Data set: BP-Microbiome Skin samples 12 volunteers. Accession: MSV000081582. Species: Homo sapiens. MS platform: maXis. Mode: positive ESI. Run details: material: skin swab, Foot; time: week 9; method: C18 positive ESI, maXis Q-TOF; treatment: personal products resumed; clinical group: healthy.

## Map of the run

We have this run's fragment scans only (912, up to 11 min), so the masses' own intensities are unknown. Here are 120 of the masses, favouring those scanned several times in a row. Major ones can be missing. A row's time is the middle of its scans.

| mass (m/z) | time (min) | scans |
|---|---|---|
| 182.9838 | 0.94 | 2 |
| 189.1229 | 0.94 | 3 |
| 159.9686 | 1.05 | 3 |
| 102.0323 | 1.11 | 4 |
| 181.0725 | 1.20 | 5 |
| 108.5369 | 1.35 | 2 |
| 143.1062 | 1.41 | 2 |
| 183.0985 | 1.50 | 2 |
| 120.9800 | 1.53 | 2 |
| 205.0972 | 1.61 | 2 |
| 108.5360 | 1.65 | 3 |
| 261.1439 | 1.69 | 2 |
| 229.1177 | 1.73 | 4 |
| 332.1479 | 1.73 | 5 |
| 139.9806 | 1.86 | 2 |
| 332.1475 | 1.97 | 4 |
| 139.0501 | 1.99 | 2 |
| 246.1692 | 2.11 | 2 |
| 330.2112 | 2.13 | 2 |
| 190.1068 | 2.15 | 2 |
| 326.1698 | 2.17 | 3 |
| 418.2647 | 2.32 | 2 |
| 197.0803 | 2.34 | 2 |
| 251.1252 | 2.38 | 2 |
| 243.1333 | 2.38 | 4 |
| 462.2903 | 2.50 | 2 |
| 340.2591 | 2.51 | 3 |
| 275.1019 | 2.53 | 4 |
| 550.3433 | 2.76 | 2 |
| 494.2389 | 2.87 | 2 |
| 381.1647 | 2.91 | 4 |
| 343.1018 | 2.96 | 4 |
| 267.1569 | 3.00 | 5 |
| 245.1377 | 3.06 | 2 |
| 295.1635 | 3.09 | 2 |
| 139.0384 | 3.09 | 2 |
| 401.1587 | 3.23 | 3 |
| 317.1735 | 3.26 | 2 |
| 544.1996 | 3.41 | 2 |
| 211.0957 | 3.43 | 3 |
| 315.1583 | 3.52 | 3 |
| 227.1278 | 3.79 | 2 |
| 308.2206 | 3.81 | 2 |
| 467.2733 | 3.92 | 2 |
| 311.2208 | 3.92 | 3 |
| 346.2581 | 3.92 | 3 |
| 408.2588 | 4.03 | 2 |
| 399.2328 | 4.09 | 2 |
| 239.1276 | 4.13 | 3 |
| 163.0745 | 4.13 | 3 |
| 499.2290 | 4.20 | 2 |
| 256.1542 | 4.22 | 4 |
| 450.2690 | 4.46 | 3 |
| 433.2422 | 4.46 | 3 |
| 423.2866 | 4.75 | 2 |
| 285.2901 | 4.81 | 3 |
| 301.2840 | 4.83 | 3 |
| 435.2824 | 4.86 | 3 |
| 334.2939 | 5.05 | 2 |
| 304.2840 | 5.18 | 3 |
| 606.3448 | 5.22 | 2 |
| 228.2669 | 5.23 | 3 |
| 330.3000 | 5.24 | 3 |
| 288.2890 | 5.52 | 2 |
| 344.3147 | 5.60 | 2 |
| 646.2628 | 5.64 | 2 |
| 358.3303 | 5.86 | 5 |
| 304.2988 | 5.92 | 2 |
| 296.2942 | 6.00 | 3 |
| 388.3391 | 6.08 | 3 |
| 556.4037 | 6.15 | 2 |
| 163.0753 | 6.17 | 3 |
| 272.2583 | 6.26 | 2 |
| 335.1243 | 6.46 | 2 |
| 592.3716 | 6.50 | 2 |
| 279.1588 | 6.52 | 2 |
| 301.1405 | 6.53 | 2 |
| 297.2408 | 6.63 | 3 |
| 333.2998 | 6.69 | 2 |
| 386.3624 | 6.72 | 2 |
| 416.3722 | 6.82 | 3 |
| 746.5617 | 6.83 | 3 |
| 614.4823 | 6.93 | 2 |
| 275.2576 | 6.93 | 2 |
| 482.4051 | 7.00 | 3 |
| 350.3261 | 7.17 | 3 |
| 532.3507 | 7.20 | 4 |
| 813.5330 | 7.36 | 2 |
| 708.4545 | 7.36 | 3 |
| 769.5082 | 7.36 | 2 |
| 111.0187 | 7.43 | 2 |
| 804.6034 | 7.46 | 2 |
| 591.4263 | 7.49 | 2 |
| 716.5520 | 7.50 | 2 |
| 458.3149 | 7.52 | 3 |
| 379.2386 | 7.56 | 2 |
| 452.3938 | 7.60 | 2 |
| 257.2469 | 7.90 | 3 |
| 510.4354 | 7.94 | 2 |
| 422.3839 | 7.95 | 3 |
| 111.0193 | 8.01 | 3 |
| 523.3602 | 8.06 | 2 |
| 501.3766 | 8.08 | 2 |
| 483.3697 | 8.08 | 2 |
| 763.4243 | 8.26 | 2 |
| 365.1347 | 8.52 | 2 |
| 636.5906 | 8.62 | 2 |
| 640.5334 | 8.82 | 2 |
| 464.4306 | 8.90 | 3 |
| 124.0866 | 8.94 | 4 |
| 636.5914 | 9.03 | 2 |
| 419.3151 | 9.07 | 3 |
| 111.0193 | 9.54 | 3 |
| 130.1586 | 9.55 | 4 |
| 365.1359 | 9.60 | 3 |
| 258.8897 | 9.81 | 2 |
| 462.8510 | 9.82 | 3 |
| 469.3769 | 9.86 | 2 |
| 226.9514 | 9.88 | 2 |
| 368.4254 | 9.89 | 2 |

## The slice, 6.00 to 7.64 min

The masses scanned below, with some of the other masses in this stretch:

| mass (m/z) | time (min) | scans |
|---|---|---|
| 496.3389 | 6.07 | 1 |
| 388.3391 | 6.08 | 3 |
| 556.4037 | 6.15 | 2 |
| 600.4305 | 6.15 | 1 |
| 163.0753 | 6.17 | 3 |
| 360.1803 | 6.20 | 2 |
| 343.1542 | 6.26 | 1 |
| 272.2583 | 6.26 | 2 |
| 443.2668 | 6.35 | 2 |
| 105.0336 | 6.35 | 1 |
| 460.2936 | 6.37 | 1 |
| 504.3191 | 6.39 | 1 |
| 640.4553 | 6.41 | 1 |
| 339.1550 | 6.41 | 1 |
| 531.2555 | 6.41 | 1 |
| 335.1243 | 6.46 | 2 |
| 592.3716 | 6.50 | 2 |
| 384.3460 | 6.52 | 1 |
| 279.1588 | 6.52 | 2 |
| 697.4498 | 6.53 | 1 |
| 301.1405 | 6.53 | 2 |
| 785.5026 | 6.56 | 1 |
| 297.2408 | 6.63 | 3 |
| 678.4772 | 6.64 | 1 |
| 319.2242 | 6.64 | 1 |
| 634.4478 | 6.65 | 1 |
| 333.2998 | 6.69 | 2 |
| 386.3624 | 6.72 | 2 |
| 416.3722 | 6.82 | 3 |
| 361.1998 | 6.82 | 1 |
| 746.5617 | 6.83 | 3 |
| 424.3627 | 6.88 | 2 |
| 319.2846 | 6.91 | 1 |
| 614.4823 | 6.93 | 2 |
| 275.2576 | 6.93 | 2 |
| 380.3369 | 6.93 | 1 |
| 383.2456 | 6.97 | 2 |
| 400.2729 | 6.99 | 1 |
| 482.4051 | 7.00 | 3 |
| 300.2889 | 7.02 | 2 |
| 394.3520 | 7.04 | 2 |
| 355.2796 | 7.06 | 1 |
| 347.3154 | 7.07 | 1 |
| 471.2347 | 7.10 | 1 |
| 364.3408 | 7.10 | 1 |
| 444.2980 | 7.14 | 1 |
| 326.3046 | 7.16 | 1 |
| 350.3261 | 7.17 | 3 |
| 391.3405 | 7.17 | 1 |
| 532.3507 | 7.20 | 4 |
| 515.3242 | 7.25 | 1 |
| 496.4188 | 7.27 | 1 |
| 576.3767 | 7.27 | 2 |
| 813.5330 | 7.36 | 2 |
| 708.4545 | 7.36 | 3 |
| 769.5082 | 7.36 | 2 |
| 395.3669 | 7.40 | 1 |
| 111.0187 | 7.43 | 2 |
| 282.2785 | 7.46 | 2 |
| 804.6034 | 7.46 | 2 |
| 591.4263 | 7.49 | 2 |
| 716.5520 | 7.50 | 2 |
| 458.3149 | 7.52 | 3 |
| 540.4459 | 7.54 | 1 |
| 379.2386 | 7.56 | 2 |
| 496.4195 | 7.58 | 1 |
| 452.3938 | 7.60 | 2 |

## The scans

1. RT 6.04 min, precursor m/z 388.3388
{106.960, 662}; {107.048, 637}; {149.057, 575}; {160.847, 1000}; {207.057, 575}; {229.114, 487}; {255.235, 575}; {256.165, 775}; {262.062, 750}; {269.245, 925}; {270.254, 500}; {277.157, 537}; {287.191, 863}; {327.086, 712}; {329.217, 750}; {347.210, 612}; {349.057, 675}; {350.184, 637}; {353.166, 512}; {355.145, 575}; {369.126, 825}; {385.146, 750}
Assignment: Tentative composition C22H46NO4+. This scan alone may not settle the call. Some main peaks are unassigned, so the spectrum may be mixed.

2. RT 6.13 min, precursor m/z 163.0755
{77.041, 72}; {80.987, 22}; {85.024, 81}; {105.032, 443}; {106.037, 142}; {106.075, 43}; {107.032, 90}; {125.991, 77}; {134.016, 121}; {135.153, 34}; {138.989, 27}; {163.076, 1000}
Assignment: Ion formula C10H11O2+; adduct and structure open. This scan alone may not settle the call.

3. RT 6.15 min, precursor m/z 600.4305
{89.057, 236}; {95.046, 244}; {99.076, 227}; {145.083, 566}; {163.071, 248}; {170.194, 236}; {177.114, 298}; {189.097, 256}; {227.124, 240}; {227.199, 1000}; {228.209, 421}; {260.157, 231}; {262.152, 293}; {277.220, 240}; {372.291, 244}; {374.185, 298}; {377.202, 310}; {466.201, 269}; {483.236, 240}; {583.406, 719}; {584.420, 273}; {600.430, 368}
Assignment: Tentative composition C29H62NO11+. This spectrum alone may not be enough to confirm it. Some main peaks are unassigned, so the spectrum may be mixed.

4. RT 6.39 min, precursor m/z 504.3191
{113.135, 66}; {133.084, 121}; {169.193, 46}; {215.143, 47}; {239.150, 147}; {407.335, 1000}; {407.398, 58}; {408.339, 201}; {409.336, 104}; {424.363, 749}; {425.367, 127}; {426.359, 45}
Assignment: [M+NH4]+ of C22H46O9S; a weak lead is C12-alkyl-5-ethoxy-sulfate, CCCCCCCCCCCCOCCOCCOCCOCCOCCOS(=O)(=O)O or something close to it.

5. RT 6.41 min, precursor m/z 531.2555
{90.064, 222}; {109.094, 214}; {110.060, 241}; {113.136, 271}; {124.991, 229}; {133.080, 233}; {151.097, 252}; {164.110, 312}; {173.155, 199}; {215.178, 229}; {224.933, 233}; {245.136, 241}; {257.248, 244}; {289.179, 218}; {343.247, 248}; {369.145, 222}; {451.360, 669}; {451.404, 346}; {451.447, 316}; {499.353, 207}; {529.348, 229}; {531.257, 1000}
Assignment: Appears at about the same time as scan 4, and together they fit one molecule, C22H46O9S, as [M+NH4]+ there and [M+2Na-H]+ here. From this scan alone: Small ions: 173.155 C10H21O2+.

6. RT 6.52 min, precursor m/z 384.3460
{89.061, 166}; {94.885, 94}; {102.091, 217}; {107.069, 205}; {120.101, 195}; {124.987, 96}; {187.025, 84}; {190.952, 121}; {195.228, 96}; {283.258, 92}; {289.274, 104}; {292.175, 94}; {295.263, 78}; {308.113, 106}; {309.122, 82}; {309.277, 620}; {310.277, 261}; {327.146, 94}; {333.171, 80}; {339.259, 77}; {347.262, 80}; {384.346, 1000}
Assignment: Tentative composition C23H46NO3+.

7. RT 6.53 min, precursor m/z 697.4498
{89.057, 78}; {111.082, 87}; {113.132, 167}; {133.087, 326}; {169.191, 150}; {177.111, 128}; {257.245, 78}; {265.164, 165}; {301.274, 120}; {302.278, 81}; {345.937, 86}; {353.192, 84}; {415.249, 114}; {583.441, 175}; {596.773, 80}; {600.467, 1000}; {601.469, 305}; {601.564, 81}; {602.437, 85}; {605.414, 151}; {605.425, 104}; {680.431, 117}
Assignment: Small ions: 113.132 C8H17+, 111.082 C7H11O+.

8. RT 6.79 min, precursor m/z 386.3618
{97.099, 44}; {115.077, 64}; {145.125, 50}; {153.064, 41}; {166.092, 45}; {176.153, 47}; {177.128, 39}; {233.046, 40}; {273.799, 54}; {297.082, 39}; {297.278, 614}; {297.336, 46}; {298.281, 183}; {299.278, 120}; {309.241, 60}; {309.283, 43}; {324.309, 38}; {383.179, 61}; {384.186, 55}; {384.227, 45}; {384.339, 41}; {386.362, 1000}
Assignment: Tentative composition C23H48NO3+. Estimated probability 0.55.
Assigned peaks: 386.362: C23H48NO3+ (precursor); 297.278: C19H37O2+ (loss of C4H11NO); 177.128: C12H17O+

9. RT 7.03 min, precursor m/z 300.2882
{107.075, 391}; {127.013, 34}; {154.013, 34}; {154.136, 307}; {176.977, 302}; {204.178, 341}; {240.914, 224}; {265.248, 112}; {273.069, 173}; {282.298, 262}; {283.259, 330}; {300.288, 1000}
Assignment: Ion formula C18H38NO2+; adduct and structure open. This scan alone may not settle the call.

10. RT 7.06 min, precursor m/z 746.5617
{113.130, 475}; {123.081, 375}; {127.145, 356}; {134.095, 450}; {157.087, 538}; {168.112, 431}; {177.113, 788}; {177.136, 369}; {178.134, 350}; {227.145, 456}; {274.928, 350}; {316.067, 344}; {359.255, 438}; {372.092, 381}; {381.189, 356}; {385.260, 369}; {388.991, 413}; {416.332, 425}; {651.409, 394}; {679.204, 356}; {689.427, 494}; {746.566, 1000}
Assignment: Ion formula C37H80NO13+; adduct and structure open. This scan alone may not settle the call.

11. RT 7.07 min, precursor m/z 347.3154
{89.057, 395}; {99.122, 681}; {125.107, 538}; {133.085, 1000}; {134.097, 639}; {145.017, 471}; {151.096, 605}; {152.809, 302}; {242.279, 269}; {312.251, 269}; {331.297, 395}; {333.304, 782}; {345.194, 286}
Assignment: [M+H]+ of C20H42O4; a weak lead is 2-[2-(2-tetradecoxyethoxy)ethoxy]ethanol, CCCCCCCCCCCCCCOCCOCCOCCO or something close to it. Some main peaks are unassigned, so the spectrum may be mixed.

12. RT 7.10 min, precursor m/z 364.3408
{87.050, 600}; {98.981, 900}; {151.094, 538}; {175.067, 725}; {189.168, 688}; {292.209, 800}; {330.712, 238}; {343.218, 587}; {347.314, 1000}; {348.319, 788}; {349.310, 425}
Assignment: Elutes with scan 11, and together they fit one molecule, C20H42O4, as [M+H]+ there and [M+NH4]+ here. That would make the ion C20H46NO4+.

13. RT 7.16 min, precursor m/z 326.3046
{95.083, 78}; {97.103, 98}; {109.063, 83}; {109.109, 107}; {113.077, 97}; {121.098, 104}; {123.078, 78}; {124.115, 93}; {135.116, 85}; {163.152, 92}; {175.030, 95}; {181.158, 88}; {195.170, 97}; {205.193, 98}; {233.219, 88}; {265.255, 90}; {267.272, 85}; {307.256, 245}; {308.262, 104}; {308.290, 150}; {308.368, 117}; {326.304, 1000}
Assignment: Tentative composition C20H40NO2+.

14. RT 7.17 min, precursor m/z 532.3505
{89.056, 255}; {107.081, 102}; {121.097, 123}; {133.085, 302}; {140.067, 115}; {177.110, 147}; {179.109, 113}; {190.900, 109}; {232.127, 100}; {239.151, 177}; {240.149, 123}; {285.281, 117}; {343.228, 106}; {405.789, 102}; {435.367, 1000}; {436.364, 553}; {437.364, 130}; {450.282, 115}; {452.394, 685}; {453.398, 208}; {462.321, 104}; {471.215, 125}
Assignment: Tentative composition C24H54NO9S+. This scan alone may not settle the call.

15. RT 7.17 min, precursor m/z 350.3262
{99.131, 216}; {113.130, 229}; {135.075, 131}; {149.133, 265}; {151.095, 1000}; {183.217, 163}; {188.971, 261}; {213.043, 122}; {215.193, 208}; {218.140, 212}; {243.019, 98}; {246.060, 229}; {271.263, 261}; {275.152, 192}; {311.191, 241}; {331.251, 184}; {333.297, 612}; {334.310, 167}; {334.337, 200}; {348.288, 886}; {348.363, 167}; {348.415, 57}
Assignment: [M+NH4]+ of C19H40O4; probably 2-[2-(2-tridecoxyethoxy)ethoxy]ethanol, CCCCCCCCCCCCCOCCOCCOCCO or a near isomer. Some main peaks are unassigned, so the spectrum may be mixed.

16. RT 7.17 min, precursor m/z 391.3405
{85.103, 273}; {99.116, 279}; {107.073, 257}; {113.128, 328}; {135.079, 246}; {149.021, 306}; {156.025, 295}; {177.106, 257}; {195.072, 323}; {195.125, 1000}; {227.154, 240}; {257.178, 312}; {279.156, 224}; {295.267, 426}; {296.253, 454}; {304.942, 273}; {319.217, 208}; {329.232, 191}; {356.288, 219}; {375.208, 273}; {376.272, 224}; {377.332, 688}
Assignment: Small ions: 99.116 C7H15+, 85.103 C6H13+.

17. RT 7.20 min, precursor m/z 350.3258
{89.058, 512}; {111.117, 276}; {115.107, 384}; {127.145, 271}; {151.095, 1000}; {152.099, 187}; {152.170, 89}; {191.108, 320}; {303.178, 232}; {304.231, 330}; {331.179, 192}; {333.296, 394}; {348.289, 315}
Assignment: Tentative composition C19H44NO4+. This scan alone may not settle the call.

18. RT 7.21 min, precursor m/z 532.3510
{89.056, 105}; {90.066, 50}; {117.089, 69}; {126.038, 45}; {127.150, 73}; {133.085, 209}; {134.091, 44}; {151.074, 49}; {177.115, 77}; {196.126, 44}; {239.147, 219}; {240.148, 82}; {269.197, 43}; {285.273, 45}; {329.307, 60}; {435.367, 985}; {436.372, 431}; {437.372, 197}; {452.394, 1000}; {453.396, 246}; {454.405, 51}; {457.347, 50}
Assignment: Likely formula C24H50O9S ([M+NH4]+, ion C24H54NO9S+).

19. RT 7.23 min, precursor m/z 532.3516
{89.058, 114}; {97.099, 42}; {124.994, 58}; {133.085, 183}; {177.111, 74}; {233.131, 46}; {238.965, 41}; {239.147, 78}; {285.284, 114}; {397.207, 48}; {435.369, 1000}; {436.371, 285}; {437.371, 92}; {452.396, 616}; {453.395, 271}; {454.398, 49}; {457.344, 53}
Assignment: Likely formula C24H50O9S ([M+NH4]+, ion C24H54NO9S+).

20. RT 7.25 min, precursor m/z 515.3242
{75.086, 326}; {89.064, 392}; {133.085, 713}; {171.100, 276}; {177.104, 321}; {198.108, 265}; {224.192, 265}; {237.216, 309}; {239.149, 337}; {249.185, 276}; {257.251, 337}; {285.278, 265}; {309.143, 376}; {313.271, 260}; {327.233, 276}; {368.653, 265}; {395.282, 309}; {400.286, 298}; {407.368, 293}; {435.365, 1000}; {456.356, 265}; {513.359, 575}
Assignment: Tentative composition C24H51O9S+. Another ion of the same compound would help confirm this. Some main peaks are unassigned, so the spectrum may be mixed.

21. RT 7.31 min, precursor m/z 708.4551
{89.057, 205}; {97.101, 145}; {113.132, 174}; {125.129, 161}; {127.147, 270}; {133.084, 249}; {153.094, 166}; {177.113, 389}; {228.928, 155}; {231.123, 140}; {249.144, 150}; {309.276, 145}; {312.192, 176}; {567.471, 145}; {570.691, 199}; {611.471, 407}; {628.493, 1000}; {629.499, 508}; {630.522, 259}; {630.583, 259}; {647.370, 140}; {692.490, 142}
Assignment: Small ions: 127.147 C9H19+, 113.132 C8H17+, 97.101 C7H13+.

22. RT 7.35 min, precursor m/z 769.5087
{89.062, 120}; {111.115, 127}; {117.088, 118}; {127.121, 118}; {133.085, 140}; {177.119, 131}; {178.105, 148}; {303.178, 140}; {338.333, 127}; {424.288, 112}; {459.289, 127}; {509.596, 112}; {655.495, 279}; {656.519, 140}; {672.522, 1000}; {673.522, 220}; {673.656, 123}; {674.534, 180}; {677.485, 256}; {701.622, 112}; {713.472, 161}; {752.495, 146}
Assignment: Small ions: 111.115 C8H15+.

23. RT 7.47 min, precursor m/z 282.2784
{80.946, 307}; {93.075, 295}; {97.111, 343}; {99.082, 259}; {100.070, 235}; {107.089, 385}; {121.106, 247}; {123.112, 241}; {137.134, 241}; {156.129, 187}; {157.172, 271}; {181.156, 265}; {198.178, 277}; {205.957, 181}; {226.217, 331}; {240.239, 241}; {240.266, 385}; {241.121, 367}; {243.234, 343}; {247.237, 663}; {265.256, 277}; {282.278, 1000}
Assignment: Tentative composition C18H36NO+. Some main peaks are unassigned, so the spectrum may be mixed.

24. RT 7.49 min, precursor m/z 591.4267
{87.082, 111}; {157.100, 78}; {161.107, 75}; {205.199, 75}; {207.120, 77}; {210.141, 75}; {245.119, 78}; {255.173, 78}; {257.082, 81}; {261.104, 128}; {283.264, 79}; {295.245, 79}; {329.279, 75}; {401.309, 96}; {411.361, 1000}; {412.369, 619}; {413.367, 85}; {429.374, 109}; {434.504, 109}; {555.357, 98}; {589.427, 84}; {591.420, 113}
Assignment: Tentative composition C35H59O7+. Estimated probability 0.62.
Assigned peaks: 591.420: C35H59O7+ (precursor); 429.374: C29H49O2+; 411.361: C29H47O+; 283.264: C18H35O2+; 257.082: C15H13O4+; 255.173: C18H23O+; 245.119: C15H17O3+; 157.100: C12H13+

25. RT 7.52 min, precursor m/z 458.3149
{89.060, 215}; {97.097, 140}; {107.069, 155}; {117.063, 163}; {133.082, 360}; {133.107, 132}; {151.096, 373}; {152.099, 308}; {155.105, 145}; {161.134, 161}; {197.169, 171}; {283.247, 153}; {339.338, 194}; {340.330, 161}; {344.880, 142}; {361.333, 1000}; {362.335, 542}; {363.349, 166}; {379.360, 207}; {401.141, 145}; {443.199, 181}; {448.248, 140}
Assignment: Small ions: 107.069 C4H11O3+, 89.060 C4H9O2+.

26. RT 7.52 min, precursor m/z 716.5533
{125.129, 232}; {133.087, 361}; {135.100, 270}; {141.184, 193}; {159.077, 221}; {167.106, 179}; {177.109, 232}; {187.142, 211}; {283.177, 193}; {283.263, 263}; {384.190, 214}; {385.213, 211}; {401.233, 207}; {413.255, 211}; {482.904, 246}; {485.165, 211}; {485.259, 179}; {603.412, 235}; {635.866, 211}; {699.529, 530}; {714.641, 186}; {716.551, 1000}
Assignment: Tentative composition C36H78NO12+. This scan alone may not settle the call.

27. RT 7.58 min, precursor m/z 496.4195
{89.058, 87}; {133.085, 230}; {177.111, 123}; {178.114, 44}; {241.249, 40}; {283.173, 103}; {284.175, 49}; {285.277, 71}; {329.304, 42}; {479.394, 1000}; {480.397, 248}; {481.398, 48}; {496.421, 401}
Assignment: [M+NH4]+ of C26H54O7; a weak lead is 3,6,9,12,15,18-Hexaoxadotriacontan-1-ol, CCCCCCCCCCCCCCOCCOCCOCCOCCOCCOCCO or something close to it. Estimated probability 0.65. Likely class: Organooxygen compounds.
Assigned peaks: 496.421: C26H58NO7+ (precursor); 479.394: C26H55O7+ (loss of NH3); 283.173: C12H27O7+

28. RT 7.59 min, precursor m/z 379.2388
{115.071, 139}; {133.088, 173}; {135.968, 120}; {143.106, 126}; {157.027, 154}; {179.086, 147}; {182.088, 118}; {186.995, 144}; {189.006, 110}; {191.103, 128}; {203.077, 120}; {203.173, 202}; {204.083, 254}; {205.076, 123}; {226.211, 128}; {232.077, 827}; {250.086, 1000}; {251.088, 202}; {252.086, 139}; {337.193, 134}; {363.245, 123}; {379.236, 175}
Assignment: Ion formula C24H31N2O2+; adduct and structure open.

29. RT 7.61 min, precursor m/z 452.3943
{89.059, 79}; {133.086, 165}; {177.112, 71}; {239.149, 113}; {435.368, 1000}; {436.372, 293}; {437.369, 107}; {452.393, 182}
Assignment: [M+NH4]+ of C24H50O6; a weak lead is CCCCCCCCCCCCCCOCCOCCOCCOCCOCCO or something close to it. Estimated probability 0.64. Likely class: Organooxygen compounds.
Assigned peaks: 452.393: C24H54NO6+ (precursor); 435.368: C24H51O6+ (loss of NH3); 239.149: C10H23O6+

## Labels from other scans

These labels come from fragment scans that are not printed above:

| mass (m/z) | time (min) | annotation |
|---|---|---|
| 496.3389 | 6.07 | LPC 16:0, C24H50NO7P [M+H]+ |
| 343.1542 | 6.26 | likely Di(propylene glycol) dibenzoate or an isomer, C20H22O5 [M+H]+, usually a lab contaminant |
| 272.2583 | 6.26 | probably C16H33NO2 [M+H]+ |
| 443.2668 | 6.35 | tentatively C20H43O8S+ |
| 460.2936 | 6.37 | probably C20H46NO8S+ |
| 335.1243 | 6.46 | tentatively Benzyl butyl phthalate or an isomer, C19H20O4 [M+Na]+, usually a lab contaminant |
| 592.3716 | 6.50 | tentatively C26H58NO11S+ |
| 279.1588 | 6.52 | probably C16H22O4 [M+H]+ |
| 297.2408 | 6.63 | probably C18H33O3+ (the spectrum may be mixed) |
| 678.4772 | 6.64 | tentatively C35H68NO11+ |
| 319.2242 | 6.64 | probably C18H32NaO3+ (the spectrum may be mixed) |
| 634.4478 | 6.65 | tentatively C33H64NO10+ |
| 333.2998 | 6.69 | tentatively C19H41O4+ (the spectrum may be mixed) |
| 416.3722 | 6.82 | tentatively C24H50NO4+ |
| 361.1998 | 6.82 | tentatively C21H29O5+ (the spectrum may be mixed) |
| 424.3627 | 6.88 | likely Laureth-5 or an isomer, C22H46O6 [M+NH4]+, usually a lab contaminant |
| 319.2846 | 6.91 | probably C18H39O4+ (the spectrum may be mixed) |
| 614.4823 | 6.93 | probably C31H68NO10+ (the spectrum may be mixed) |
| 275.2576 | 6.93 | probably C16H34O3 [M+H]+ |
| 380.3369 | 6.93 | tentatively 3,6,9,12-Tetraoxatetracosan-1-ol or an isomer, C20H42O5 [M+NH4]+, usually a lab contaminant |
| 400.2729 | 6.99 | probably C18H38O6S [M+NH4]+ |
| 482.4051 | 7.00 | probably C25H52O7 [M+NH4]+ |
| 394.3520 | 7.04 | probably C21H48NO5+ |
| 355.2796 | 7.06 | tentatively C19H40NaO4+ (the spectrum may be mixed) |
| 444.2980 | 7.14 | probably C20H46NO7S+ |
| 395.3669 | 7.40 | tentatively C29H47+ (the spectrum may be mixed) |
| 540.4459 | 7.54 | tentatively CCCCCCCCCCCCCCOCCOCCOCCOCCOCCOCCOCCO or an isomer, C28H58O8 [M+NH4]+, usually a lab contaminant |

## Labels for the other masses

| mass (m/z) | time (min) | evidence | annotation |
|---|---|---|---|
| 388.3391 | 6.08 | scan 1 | tentatively C22H46NO4+ (the spectrum may be mixed) |
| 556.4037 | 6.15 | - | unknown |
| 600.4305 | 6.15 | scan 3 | tentatively C29H62NO11+ (the spectrum may be mixed) |
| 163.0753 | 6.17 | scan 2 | probably C10H11O2+ |
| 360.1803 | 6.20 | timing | probably [M+NH4]+ of the molecule that gives 343.1542 (likely Di(propylene glycol) dibenzoate or an isomer), usually a lab contaminant |
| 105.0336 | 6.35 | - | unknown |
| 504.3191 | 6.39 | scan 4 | tentatively C12-alkyl-5-ethoxy-sulfate or an isomer, C22H46O9S [M+NH4]+, usually a lab contaminant |
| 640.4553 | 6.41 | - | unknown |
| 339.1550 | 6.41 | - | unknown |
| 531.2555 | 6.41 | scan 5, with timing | probably [M+2Na-H]+ of the molecule that gives 504.3191 (tentatively C12-alkyl-5-ethoxy-sulfate or an isomer), usually a lab contaminant |
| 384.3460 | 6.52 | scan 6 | tentatively C23H46NO3+ |
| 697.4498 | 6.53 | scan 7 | unknown |
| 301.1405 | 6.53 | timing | probably [M+Na]+ of the molecule that gives 279.1588 (C16H22O4) |
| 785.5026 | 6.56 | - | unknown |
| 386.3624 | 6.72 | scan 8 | tentatively C23H48NO3+ |
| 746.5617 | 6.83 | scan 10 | probably C37H80NO13+ |
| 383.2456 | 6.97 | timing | probably [M+H]+ of the molecule that gives 400.2729 (C18H38O6S) |
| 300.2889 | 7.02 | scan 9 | probably C18H38NO2+ |
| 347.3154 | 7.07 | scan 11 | tentatively 2-[2-(2-tetradecoxyethoxy)ethoxy]ethanol or an isomer, C20H42O4 [M+H]+ (the spectrum may be mixed), usually a lab contaminant |
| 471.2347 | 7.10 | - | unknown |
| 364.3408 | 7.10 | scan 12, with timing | probably [M+NH4]+ of the molecule that gives 347.3154 (tentatively 2-[2-(2-tetradecoxyethoxy)ethoxy]ethanol or an isomer), usually a lab contaminant |
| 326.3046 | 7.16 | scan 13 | tentatively C20H40NO2+ |
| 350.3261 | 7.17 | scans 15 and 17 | likely 2-[2-(2-tridecoxyethoxy)ethoxy]ethanol or an isomer, C19H40O4 [M+NH4]+ (the spectrum may be mixed), usually a lab contaminant |
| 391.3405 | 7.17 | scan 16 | unknown |
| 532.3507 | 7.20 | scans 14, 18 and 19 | probably C24H50O9S [M+NH4]+ |
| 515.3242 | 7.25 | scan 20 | tentatively C24H51O9S+ (the spectrum may be mixed) |
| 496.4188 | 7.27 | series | likely a PEG-type polymer or detergent, one of a series 44.026 Da apart in neutral mass |
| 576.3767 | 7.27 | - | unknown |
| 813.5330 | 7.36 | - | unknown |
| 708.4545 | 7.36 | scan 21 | unknown |
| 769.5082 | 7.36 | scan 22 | unknown |
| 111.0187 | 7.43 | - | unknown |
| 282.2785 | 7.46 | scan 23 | tentatively C18H36NO+ (the spectrum may be mixed) |
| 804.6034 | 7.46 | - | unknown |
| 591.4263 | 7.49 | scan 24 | tentatively C35H59O7+ |
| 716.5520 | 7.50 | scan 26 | tentatively C36H78NO12+ |
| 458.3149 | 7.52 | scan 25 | unknown |
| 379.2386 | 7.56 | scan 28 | probably C24H31N2O2+ |
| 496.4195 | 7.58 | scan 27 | tentatively 3,6,9,12,15,18-Hexaoxadotriacontan-1-ol or an isomer, C26H54O7 [M+NH4]+, usually a lab contaminant |
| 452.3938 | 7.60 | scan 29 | tentatively CCCCCCCCCCCCCCOCCOCCOCCOCCOCCO or an isomer, C24H50O6 [M+NH4]+, usually a lab contaminant |

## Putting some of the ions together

- At 6.26 min, 2 masses probably come from one molecule, likely Di(propylene glycol) dibenzoate or an isomer (C20H22O5), usually a lab contaminant: 343.1542 [M+H]+ and 360.1803 [M+NH4]+.
- At 6.39 min, 2 masses probably come from one molecule, tentatively C12-alkyl-5-ethoxy-sulfate or an isomer (C22H46O9S), usually a lab contaminant: 504.3191 [M+NH4]+ and 531.2555 [M+2Na-H]+.
- At 6.52 min, 2 masses probably come from one molecule, C16H22O4: 279.1588 [M+H]+ and 301.1405 [M+Na]+.
- At 6.99 min, 2 masses probably come from one molecule, C18H38O6S: 400.2729 [M+NH4]+ and 383.2456 [M+H]+.
- At 7.07 min, 2 masses probably come from one molecule, tentatively 2-[2-(2-tetradecoxyethoxy)ethoxy]ethanol or an isomer (C20H42O4), usually a lab contaminant: 347.3154 [M+H]+ and 364.3408 [M+NH4]+.